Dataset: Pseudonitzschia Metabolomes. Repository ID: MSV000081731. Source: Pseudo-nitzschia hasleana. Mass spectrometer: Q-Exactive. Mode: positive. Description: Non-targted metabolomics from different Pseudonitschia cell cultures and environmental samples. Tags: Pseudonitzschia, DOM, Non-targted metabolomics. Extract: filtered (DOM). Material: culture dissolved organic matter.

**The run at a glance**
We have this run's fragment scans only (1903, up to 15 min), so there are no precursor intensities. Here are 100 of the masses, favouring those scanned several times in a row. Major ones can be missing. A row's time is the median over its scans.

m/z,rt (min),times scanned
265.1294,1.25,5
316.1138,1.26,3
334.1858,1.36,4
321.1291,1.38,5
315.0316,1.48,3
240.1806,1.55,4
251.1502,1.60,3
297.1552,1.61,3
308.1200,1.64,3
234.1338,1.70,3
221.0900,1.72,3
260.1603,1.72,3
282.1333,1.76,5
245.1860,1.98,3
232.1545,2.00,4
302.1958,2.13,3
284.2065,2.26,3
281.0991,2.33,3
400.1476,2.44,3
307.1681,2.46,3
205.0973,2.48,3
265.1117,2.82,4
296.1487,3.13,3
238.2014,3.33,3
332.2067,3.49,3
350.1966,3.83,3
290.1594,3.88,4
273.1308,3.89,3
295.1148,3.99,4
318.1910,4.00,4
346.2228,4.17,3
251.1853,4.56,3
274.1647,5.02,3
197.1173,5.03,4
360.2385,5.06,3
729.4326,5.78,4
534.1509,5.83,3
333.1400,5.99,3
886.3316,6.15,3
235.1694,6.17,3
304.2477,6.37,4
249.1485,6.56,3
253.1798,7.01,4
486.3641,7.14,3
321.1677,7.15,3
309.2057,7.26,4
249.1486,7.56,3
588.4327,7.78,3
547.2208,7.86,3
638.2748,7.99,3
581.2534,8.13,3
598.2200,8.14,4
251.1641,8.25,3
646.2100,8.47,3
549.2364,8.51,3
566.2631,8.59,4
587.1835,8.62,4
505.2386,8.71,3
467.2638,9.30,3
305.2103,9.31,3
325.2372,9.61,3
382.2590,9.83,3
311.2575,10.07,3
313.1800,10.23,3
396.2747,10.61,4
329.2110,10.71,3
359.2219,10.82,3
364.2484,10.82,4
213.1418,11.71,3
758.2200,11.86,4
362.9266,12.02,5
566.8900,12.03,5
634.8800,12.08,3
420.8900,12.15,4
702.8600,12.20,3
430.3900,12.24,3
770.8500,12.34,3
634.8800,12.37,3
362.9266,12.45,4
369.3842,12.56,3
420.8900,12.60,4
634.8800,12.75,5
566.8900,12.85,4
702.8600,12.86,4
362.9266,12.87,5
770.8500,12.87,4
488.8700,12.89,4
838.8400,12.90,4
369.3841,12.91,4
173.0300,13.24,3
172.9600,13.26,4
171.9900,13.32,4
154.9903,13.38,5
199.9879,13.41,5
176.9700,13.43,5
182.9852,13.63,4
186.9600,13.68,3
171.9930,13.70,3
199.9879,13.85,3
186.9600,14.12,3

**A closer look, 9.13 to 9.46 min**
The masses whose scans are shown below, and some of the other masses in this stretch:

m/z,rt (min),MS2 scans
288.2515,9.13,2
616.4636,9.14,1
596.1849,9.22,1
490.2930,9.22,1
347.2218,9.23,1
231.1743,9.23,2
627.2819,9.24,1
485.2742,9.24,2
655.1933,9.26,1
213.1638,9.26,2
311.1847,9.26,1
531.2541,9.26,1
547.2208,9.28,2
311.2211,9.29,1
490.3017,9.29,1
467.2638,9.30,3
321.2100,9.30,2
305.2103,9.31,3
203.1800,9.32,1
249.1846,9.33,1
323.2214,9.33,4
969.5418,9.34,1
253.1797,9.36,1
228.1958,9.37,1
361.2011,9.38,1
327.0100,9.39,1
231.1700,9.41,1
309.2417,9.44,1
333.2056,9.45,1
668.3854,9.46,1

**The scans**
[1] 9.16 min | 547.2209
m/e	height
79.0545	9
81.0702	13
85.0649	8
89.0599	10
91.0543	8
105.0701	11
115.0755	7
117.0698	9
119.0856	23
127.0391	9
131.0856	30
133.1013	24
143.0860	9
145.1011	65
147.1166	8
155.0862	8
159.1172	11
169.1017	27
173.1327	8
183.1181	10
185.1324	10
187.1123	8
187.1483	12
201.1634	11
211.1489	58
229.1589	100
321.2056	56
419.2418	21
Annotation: Tentative composition C25H39O11S+. (p = 0.59).
Peaks: 419.2418 C24H35O6+ | 321.2056 C19H29O4+ | 229.1589 C16H21O+ | 211.1489 C16H19+ | 201.1634 C15H21+ | 187.1483 C14H19+ | 187.1123 C13H15O+ | 185.1324 C14H17+ | 173.1327 C13H17+ | 169.1017 C13H13+ | 159.1172 C12H15+ | 155.0862 C12H11+ | 147.1166 C11H15+ | 145.1011 C11H13+ | 143.0860 C11H11+ | 133.1013 C10H13+ | 131.0856 C10H11+ | 127.0391 C6H7O3+ | 119.0856 C9H11+ | 117.0698 C9H9+ | 115.0755 C6H11O2+ | 105.0701 C8H9+ | 91.0543 C7H7+ | 89.0599 C4H9O2+ | 85.0649 C5H9O+ | 81.0702 C6H9+ | 79.0545 C6H7+

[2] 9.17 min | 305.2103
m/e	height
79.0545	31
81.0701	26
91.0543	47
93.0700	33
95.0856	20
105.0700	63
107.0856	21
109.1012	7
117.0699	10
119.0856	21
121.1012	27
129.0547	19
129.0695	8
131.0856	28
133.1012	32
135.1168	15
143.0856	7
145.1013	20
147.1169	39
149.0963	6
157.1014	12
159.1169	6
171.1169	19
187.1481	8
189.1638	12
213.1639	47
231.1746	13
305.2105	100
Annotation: Tentatively the lipid MG 16:4 (C19H30O4, [M+H-H2O]+). (p = 0.64).
Peaks: 305.2105 C19H29O3+ (precursor) | 231.1746 C16H23O+ (loss of C3H6O2) | 213.1639 C16H21+ (loss of C3H8O3) | 189.1638 C14H21+ | 187.1481 C14H19+ | 171.1169 C13H15+ | 159.1169 C12H15+ | 157.1014 C12H13+ | 149.0963 C10H13O+ | 147.1169 C11H15+ | 145.1013 C11H13+ | 143.0856 C11H11+ | 135.1168 C10H15+ | 133.1012 C10H13+ | 131.0856 C10H11+ | 129.0695 C10H9+ | 129.0547 C6H9O3+ | 121.1012 C9H13+ | 119.0856 C9H11+ | 117.0699 C9H9+ | 109.1012 C8H13+ | 107.0856 C8H11+ | 105.0700 C8H9+ | 95.0856 C7H11+ | 93.0700 C7H9+ | 91.0543 C7H7+ | 81.0701 C6H9+ | 79.0545 C6H7+

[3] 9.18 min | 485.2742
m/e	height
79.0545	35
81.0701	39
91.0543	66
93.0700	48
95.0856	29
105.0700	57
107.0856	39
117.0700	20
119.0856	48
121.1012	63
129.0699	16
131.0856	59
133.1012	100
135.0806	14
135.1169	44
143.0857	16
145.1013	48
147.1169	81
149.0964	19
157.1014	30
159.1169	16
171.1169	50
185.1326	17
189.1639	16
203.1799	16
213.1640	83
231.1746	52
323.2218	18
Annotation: Tentatively the lipid MGMG 16:4 (C25H40O9, [M+H]+). (p = 0.60).
Peaks: 323.2218 C19H31O4+ | 231.1746 C16H23O+ | 213.1640 C16H21+ | 203.1799 C15H23+ | 189.1639 C14H21+ | 185.1326 C14H17+ | 171.1169 C13H15+ | 159.1169 C12H15+ | 157.1014 C12H13+ | 149.0964 C10H13O+ | 147.1169 C11H15+ | 145.1013 C11H13+ | 143.0857 C11H11+ | 135.1169 C10H15+ | 135.0806 C9H11O+ | 133.1012 C10H13+ | 131.0856 C10H11+ | 129.0699 C10H9+ | 121.1012 C9H13+ | 119.0856 C9H11+ | 117.0700 C9H9+ | 107.0856 C8H11+ | 105.0700 C8H9+ | 95.0856 C7H11+ | 93.0700 C7H9+ | 91.0543 C7H7+ | 81.0701 C6H9+ | 79.0545 C6H7+

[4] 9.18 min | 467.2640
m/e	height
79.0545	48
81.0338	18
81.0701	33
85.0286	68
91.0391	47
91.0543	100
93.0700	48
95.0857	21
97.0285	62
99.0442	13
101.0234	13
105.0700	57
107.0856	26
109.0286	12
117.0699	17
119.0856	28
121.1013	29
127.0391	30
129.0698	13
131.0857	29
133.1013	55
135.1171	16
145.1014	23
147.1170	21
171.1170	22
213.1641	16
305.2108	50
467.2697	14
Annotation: Elutes with scan 3, and the two masses fit one molecule, C25H40O9, as [M+H]+ there and [M+H-H2O]+ here. Probably MGMG 16:4, C25H40O9, as [M+H-H2O]+. (p = 0.78).
Peaks: 467.2697 C25H39O8+ (precursor) | 305.2108 C19H29O3+ | 213.1641 C16H21+ | 171.1170 C13H15+ | 147.1170 C11H15+ | 145.1014 C11H13+ | 135.1171 C10H15+ | 133.1013 C10H13+ | 131.0857 C10H11+ | 129.0698 C10H9+ | 127.0391 C6H7O3+ | 121.1013 C9H13+ | 119.0856 C9H11+ | 117.0699 C9H9+ | 109.0286 C6H5O2+ | 107.0856 C8H11+ | 105.0700 C8H9+ | 101.0234 C4H5O3+ | 99.0442 C5H7O2+ | 97.0285 C5H5O2+ | 95.0857 C7H11+ | 93.0700 C7H9+ | 91.0543 C7H7+ | 91.0391 C3H7O3+ | 85.0286 C4H5O2+ | 81.0701 C6H9+ | 81.0338 C5H5O+ | 79.0545 C6H7+

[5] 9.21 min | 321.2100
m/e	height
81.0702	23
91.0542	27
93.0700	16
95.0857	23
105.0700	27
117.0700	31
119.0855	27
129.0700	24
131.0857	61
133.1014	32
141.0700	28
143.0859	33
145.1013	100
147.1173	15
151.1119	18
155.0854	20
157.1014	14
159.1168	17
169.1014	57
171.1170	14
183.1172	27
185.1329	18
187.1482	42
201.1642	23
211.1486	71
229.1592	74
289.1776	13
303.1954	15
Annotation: Small ions: 171.1170 C13H15+, 159.1168 C12H15+, 157.1014 C12H13+, 147.1173 C11H15+, 145.1013 C11H13+, 143.0859 C11H11+, 133.1014 C10H13+, 131.0857 C10H11+, 129.0700 C10H9+, 119.0855 C9H11+, 117.0700 C9H9+, 105.0700 C8H9+, 95.0857 C7H11+, 93.0700 C7H9+, 91.0542 C7H7+, 81.0702 C6H9+. Commonly read as 91.0542 (benzyl or tropylium), though other structures fit.

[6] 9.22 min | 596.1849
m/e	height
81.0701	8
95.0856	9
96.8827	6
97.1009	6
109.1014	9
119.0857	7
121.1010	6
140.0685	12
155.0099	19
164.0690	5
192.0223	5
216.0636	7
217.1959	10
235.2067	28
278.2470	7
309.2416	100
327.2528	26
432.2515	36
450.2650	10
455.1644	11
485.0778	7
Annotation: Small ions: 121.1010 C9H13+, 119.0857 C9H11+, 109.1014 C8H13+, 97.1009 C7H13+, 95.0856 C7H11+, 81.0701 C6H9+.

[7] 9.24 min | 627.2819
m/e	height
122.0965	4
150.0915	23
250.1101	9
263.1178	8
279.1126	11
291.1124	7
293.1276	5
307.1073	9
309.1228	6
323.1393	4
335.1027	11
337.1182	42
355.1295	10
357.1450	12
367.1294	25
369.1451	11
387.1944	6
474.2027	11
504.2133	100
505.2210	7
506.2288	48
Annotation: Likely formula C35H38N4O7 ([M+H]+, ion C35H39N4O7+). (p = 0.97). Class: Tetrapyrroles and derivatives.
Peaks: 506.2288 C28H32N3O6+ | 504.2133 C28H30N3O6+ | 474.2027 C27H28N3O5+ | 369.1451 C20H21N2O5+ | 367.1294 C20H19N2O5+ | 357.1450 C19H21N2O5+ | 355.1295 C19H19N2O5+ | 337.1182 C19H17N2O4+ | 335.1027 C19H15N2O4+ | 323.1393 C19H19N2O3+ | 309.1228 C18H17N2O3+ | 307.1073 C18H15N2O3+ | 291.1124 C18H15N2O2+ | 279.1126 C17H15N2O2+ | 263.1178 C17H15N2O+ | 150.0915 C9H12NO+ | 122.0965 C8H12N+

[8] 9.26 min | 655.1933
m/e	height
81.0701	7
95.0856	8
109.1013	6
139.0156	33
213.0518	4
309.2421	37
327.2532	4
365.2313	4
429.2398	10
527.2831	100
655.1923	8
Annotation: Small ions: 109.1013 C8H13+, 95.0856 C7H11+, 81.0701 C6H9+.

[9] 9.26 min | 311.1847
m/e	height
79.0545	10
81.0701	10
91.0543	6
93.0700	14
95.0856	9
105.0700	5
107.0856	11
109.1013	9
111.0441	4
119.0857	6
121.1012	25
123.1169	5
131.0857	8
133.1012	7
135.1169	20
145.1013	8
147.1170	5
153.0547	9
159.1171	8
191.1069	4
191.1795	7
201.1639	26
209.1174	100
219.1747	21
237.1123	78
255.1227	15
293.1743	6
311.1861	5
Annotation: Likely formula C17H26O5 ([M+H]+, ion C17H27O5+). This scan alone may not settle the call. (p = 0.82).
Peaks: 311.1861 C17H27O5+ (precursor) | 293.1743 C17H25O4+ (loss of H2O) | 255.1227 C13H19O5+ (loss of C4H8) | 237.1123 C13H17O4+ (loss of C4H10O) | 219.1747 C15H23O+ (loss of C2H4O4) | 209.1174 C12H17O3+ | 201.1639 C15H21+ | 191.1795 C14H23+ | 191.1069 C12H15O2+ | 159.1171 C12H15+ | 153.0547 C8H9O3+ | 147.1170 C11H15+ | 145.1013 C11H13+ | 135.1169 C10H15+ | 133.1012 C10H13+ | 131.0857 C10H11+ | 123.1169 C9H15+ | 121.1012 C9H13+ | 119.0857 C9H11+ | 111.0441 C6H7O2+ | 109.1013 C8H13+ | 107.0856 C8H11+ | 105.0700 C8H9+ | 95.0856 C7H11+ | 93.0700 C7H9+ | 91.0543 C7H7+ | 81.0701 C6H9+ | 79.0545 C6H7+

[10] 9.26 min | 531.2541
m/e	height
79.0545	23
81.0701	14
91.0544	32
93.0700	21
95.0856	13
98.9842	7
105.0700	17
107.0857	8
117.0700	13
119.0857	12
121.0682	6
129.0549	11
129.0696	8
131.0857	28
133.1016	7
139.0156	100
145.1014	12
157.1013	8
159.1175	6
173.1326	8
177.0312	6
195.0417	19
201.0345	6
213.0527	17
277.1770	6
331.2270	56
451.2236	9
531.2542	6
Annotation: Candidate ion formulas, none certain: C26H44O7PS+ 0.10. Small ions: 173.1326 C13H17+, 159.1175 C12H15+, 157.1013 C12H13+, 145.1014 C11H13+, 133.1016 C10H13+, 131.0857 C10H11+, 129.0696 C10H9+, 129.0549 C6H9O3+, 119.0857 C9H11+, 117.0700 C9H9+, 107.0857 C8H11+, 105.0700 C8H9+, 95.0856 C7H11+, 93.0700 C7H9+, 91.0544 C7H7+, 81.0701 C6H9+, 79.0545 C6H7+. Commonly read as 91.0544 (benzyl or tropylium), though other structures fit.

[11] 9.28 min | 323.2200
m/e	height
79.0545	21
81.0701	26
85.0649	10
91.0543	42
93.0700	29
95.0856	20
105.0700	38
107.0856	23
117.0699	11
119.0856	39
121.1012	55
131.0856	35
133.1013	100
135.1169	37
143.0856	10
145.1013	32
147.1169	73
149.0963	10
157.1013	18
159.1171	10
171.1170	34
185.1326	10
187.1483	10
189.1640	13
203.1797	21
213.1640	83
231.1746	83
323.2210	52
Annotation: Candidate ion formulas, none certain: C17H32NaO4+ 0.11. Small ions: 159.1171 C12H15+, 149.0963 C10H13O+, 147.1169 C11H15+, 145.1013 C11H13+, 135.1169 C10H15+, 133.1013 C10H13+, 131.0856 C10H11+, 121.1012 C9H13+, 119.0856 C9H11+, 117.0699 C9H9+, 107.0856 C8H11+, 105.0700 C8H9+, 95.0856 C7H11+, 93.0700 C7H9+, 91.0543 C7H7+, 85.0649 C5H9O+, 81.0701 C6H9+, 79.0545 C6H7+. Commonly read as 91.0543 (benzyl or tropylium), though other structures fit.

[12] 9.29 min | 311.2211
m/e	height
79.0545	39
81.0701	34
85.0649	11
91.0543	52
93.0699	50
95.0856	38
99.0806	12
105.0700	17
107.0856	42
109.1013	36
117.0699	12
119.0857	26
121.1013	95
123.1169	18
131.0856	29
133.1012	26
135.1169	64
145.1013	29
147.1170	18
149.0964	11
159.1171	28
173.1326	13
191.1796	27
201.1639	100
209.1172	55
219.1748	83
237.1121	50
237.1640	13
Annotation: Tentatively the lipid MG 15:3 (C18H30O4, [M+H]+). (p = 0.78).
Peaks: 219.1748 C15H23O+ (loss of C3H8O3) | 209.1172 C12H17O3+ | 201.1639 C15H21+ | 191.1796 C14H23+ | 159.1171 C12H15+ | 149.0964 C10H13O+ | 147.1170 C11H15+ | 145.1013 C11H13+ | 135.1169 C10H15+ | 133.1012 C10H13+ | 131.0856 C10H11+ | 123.1169 C9H15+ | 121.1013 C9H13+ | 119.0857 C9H11+ | 117.0699 C9H9+ | 109.1013 C8H13+ | 107.0856 C8H11+ | 105.0700 C8H9+ | 99.0806 C6H11O+ | 95.0856 C7H11+ | 93.0699 C7H9+ | 91.0543 C7H7+ | 85.0649 C5H9O+ | 81.0701 C6H9+ | 79.0545 C6H7+

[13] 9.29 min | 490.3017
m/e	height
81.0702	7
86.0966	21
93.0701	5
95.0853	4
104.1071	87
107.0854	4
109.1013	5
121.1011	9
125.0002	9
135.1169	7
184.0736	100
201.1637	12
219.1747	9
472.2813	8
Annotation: Small ions: 135.1169 C10H15+, 121.1011 C9H13+, 104.1071 C5H14NO+, 86.0966 C5H12N+, 81.0702 C6H9+. Commonly read as 104.1071 (choline), though other structures fit.

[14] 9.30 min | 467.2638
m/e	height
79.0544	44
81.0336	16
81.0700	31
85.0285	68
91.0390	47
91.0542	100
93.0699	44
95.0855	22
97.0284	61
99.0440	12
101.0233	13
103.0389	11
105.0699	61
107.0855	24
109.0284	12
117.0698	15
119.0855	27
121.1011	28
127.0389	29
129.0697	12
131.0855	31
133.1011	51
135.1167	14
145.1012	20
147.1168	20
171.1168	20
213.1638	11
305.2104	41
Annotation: Comes out with scan 3, and the two masses fit one molecule, C25H40O9, as [M+H]+ there and [M+H-H2O]+ here. Probably MGMG 16:4, C25H40O9, as [M+H-H2O]+. (p = 0.78).
Peaks: 305.2104 C19H29O3+ | 213.1638 C16H21+ | 171.1168 C13H15+ | 147.1168 C11H15+ | 145.1012 C11H13+ | 135.1167 C10H15+ | 133.1011 C10H13+ | 131.0855 C10H11+ | 129.0697 C10H9+ | 127.0389 C6H7O3+ | 121.1011 C9H13+ | 119.0855 C9H11+ | 117.0698 C9H9+ | 109.0284 C6H5O2+ | 107.0855 C8H11+ | 105.0699 C8H9+ | 103.0389 C4H7O3+ | 101.0233 C4H5O3+ | 99.0440 C5H7O2+ | 97.0284 C5H5O2+ | 95.0855 C7H11+ | 93.0699 C7H9+ | 91.0542 C7H7+ | 91.0390 C3H7O3+ | 85.0285 C4H5O2+ | 81.0700 C6H9+ | 81.0336 C5H5O+ | 79.0544 C6H7+

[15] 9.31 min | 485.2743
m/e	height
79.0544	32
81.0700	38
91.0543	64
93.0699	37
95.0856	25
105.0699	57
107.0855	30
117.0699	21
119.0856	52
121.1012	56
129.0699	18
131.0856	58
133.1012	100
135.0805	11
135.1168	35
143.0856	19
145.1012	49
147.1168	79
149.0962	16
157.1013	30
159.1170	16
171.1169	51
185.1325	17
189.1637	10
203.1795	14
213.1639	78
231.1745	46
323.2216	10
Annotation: Comes out with scan 4, and together they fit one molecule, C25H40O9, as [M+H-H2O]+ there and [M+H]+ here. Tentatively the lipid MGMG 16:4 (C25H40O9, [M+H]+). (p = 0.60).
Peaks: 323.2216 C19H31O4+ | 231.1745 C16H23O+ | 213.1639 C16H21+ | 203.1795 C15H23+ | 189.1637 C14H21+ | 185.1325 C14H17+ | 171.1169 C13H15+ | 159.1170 C12H15+ | 157.1013 C12H13+ | 149.0962 C10H13O+ | 147.1168 C11H15+ | 145.1012 C11H13+ | 143.0856 C11H11+ | 135.1168 C10H15+ | 135.0805 C9H11O+ | 133.1012 C10H13+ | 131.0856 C10H11+ | 129.0699 C10H9+ | 121.1012 C9H13+ | 119.0856 C9H11+ | 117.0699 C9H9+ | 107.0855 C8H11+ | 105.0699 C8H9+ | 95.0856 C7H11+ | 93.0699 C7H9+ | 91.0543 C7H7+ | 81.0700 C6H9+ | 79.0544 C6H7+

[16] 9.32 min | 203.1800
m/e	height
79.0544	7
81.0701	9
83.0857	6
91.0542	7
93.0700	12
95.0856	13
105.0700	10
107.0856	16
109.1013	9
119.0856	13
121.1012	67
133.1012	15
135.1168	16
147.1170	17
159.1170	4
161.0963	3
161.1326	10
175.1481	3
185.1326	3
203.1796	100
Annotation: Composition C15H23+; not identified further. (p = 1.00).
Peaks: 203.1796 C15H23+ (precursor) | 175.1481 C13H19+ (loss of C2H4) | 161.1326 C12H17+ (loss of C3H6) | 159.1170 C12H15+ (loss of C3H8) | 147.1170 C11H15+ (loss of C4H8) | 135.1168 C10H15+ (loss of C5H8) | 133.1012 C10H13+ (loss of C5H10) | 121.1012 C9H13+ (loss of C6H10) | 119.0856 C9H11+ (loss of C6H12) | 109.1013 C8H13+ (loss of C7H10) | 107.0856 C8H11+ (loss of C7H12) | 105.0700 C8H9+ (loss of C7H14) | 95.0856 C7H11+ | 93.0700 C7H9+ | 91.0542 C7H7+ | 83.0857 C6H11+ | 81.0701 C6H9+ | 79.0544 C6H7+

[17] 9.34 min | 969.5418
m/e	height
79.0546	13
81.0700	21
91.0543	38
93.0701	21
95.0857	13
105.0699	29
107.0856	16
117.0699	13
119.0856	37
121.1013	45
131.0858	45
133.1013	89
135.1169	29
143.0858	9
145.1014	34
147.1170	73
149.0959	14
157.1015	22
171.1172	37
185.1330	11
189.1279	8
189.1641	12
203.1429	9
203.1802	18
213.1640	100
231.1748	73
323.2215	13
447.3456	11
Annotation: Appears at about the same time as scan 4, and together they fit one molecule, C25H40O9, as [M+H-H2O]+ there and [2M+H]+ here. The ion is then C50H81O18+.
Peaks: 323.2215 C19H31O4+ | 231.1748 C16H23O+ | 213.1640 C16H21+ | 203.1802 C15H23+ | 203.1429 C14H19O+ | 189.1641 C14H21+ | 189.1279 C13H17O+ | 185.1330 C14H17+ | 171.1172 C13H15+ | 157.1015 C12H13+ | 149.0959 C10H13O+ | 147.1170 C11H15+ | 145.1014 C11H13+ | 143.0858 C11H11+ | 135.1169 C10H15+ | 133.1013 C10H13+ | 131.0858 C10H11+ | 121.1013 C9H13+ | 119.0856 C9H11+ | 117.0699 C9H9+ | 107.0856 C8H11+ | 105.0699 C8H9+ | 95.0857 C7H11+ | 93.0701 C7H9+ | 91.0543 C7H7+ | 81.0700 C6H9+ | 79.0546 C6H7+

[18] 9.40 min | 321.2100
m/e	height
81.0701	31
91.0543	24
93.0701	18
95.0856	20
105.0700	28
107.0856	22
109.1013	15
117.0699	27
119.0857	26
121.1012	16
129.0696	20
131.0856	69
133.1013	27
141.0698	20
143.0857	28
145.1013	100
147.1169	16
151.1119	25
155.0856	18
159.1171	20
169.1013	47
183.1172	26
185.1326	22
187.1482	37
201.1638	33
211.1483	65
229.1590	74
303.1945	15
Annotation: Small ions: 159.1171 C12H15+, 147.1169 C11H15+, 145.1013 C11H13+, 143.0857 C11H11+, 133.1013 C10H13+, 131.0856 C10H11+, 129.0696 C10H9+, 121.1012 C9H13+, 119.0857 C9H11+, 117.0699 C9H9+, 109.1013 C8H13+, 107.0856 C8H11+, 105.0700 C8H9+, 95.0856 C7H11+, 93.0701 C7H9+, 91.0543 C7H7+, 81.0701 C6H9+. Commonly read as 91.0543 (benzyl or tropylium), though other structures fit.

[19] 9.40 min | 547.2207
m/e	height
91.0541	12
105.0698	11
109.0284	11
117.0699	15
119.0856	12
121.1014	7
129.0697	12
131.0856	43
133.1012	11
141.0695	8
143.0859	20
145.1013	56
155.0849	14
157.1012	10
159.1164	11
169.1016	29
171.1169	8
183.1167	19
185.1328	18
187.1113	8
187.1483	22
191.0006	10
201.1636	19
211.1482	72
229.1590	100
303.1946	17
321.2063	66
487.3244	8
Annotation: Tentatively the lipid SQMG 16:5 (C25H38O11S, [M+H]+). (p = 0.51).
Peaks: 321.2063 C19H29O4+ | 229.1590 C16H21O+ | 211.1482 C16H19+ | 201.1636 C15H21+ | 191.0006 C6H7O5S+ | 187.1483 C14H19+ | 187.1113 C13H15O+ | 185.1328 C14H17+ | 183.1167 C14H15+ | 171.1169 C13H15+ | 169.1016 C13H13+ | 159.1164 C12H15+ | 157.1012 C12H13+ | 155.0849 C12H11+ | 145.1013 C11H13+ | 143.0859 C11H11+ | 141.0695 C11H9+ | 133.1012 C10H13+ | 131.0856 C10H11+ | 129.0697 C10H9+ | 121.1014 C9H13+ | 119.0856 C9H11+ | 117.0699 C9H9+ | 109.0284 C6H5O2+ | 105.0698 C8H9+ | 91.0541 C7H7+

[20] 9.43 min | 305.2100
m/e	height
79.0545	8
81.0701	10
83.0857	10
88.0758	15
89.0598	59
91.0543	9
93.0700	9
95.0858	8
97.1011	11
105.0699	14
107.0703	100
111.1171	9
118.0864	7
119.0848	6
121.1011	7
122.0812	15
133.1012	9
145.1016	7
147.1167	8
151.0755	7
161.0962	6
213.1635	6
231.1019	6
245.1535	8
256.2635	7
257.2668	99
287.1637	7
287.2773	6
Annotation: Small ions: 147.1167 C11H15+, 145.1016 C11H13+, 133.1012 C10H13+, 121.1011 C9H13+, 111.1171 C8H15+, 107.0703 C4H11O3+, 105.0699 C8H9+, 97.1011 C7H13+, 95.0858 C7H11+, 93.0700 C7H9+, 91.0543 C7H7+, 89.0598 C4H9O2+, 88.0758 C4H10NO+, 83.0857 C6H11+, 81.0701 C6H9+, 79.0545 C6H7+. Commonly read as 89.0598 (polyethylene glycol unit), though other structures fit.

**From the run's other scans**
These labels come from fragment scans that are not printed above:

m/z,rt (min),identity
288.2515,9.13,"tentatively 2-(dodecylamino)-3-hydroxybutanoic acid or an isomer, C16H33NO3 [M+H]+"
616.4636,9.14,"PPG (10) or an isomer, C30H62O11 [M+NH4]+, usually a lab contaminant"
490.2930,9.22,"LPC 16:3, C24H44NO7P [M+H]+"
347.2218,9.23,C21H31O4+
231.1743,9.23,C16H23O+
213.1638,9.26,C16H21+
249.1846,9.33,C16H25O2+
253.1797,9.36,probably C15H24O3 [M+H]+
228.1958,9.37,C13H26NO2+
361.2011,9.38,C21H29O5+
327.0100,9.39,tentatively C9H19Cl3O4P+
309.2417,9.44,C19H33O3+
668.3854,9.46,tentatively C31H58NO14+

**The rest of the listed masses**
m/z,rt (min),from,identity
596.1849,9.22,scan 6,unlabelled
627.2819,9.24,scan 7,probably C35H38N4O7 [M+H]+
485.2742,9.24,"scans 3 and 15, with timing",probably [M+H]+ of the molecule that gives 467.2638 (likely MGMG 16:4)
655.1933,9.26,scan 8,unlabelled
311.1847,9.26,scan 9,probably C17H26O5 [M+H]+
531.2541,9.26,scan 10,unlabelled
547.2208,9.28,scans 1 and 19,"tentatively SQMG 16:5, C25H38O11S [M+H]+"
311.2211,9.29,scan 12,"tentatively MG 15:3, C18H30O4 [M+H]+"
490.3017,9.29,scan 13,unlabelled
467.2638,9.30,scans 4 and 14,"likely MGMG 16:4, C25H40O9 [M+H-H2O]+"
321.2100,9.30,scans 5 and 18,unlabelled
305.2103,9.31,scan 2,"tentatively MG 16:4, C19H30O4 [M+H-H2O]+"
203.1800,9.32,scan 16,C15H23+
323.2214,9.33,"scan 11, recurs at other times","unlabelled (perhaps background, or a peak's tail)"
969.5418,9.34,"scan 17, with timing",probably [2M+H]+ of the molecule that gives 467.2638 (likely MGMG 16:4)
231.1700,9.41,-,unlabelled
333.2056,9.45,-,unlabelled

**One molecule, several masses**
- At 9.30 min, 3 masses probably come from one molecule, likely MGMG 16:4 (C25H40O9): 467.2638 [M+H-H2O]+, 485.2742 [M+H]+ and 969.5418 [2M+H]+.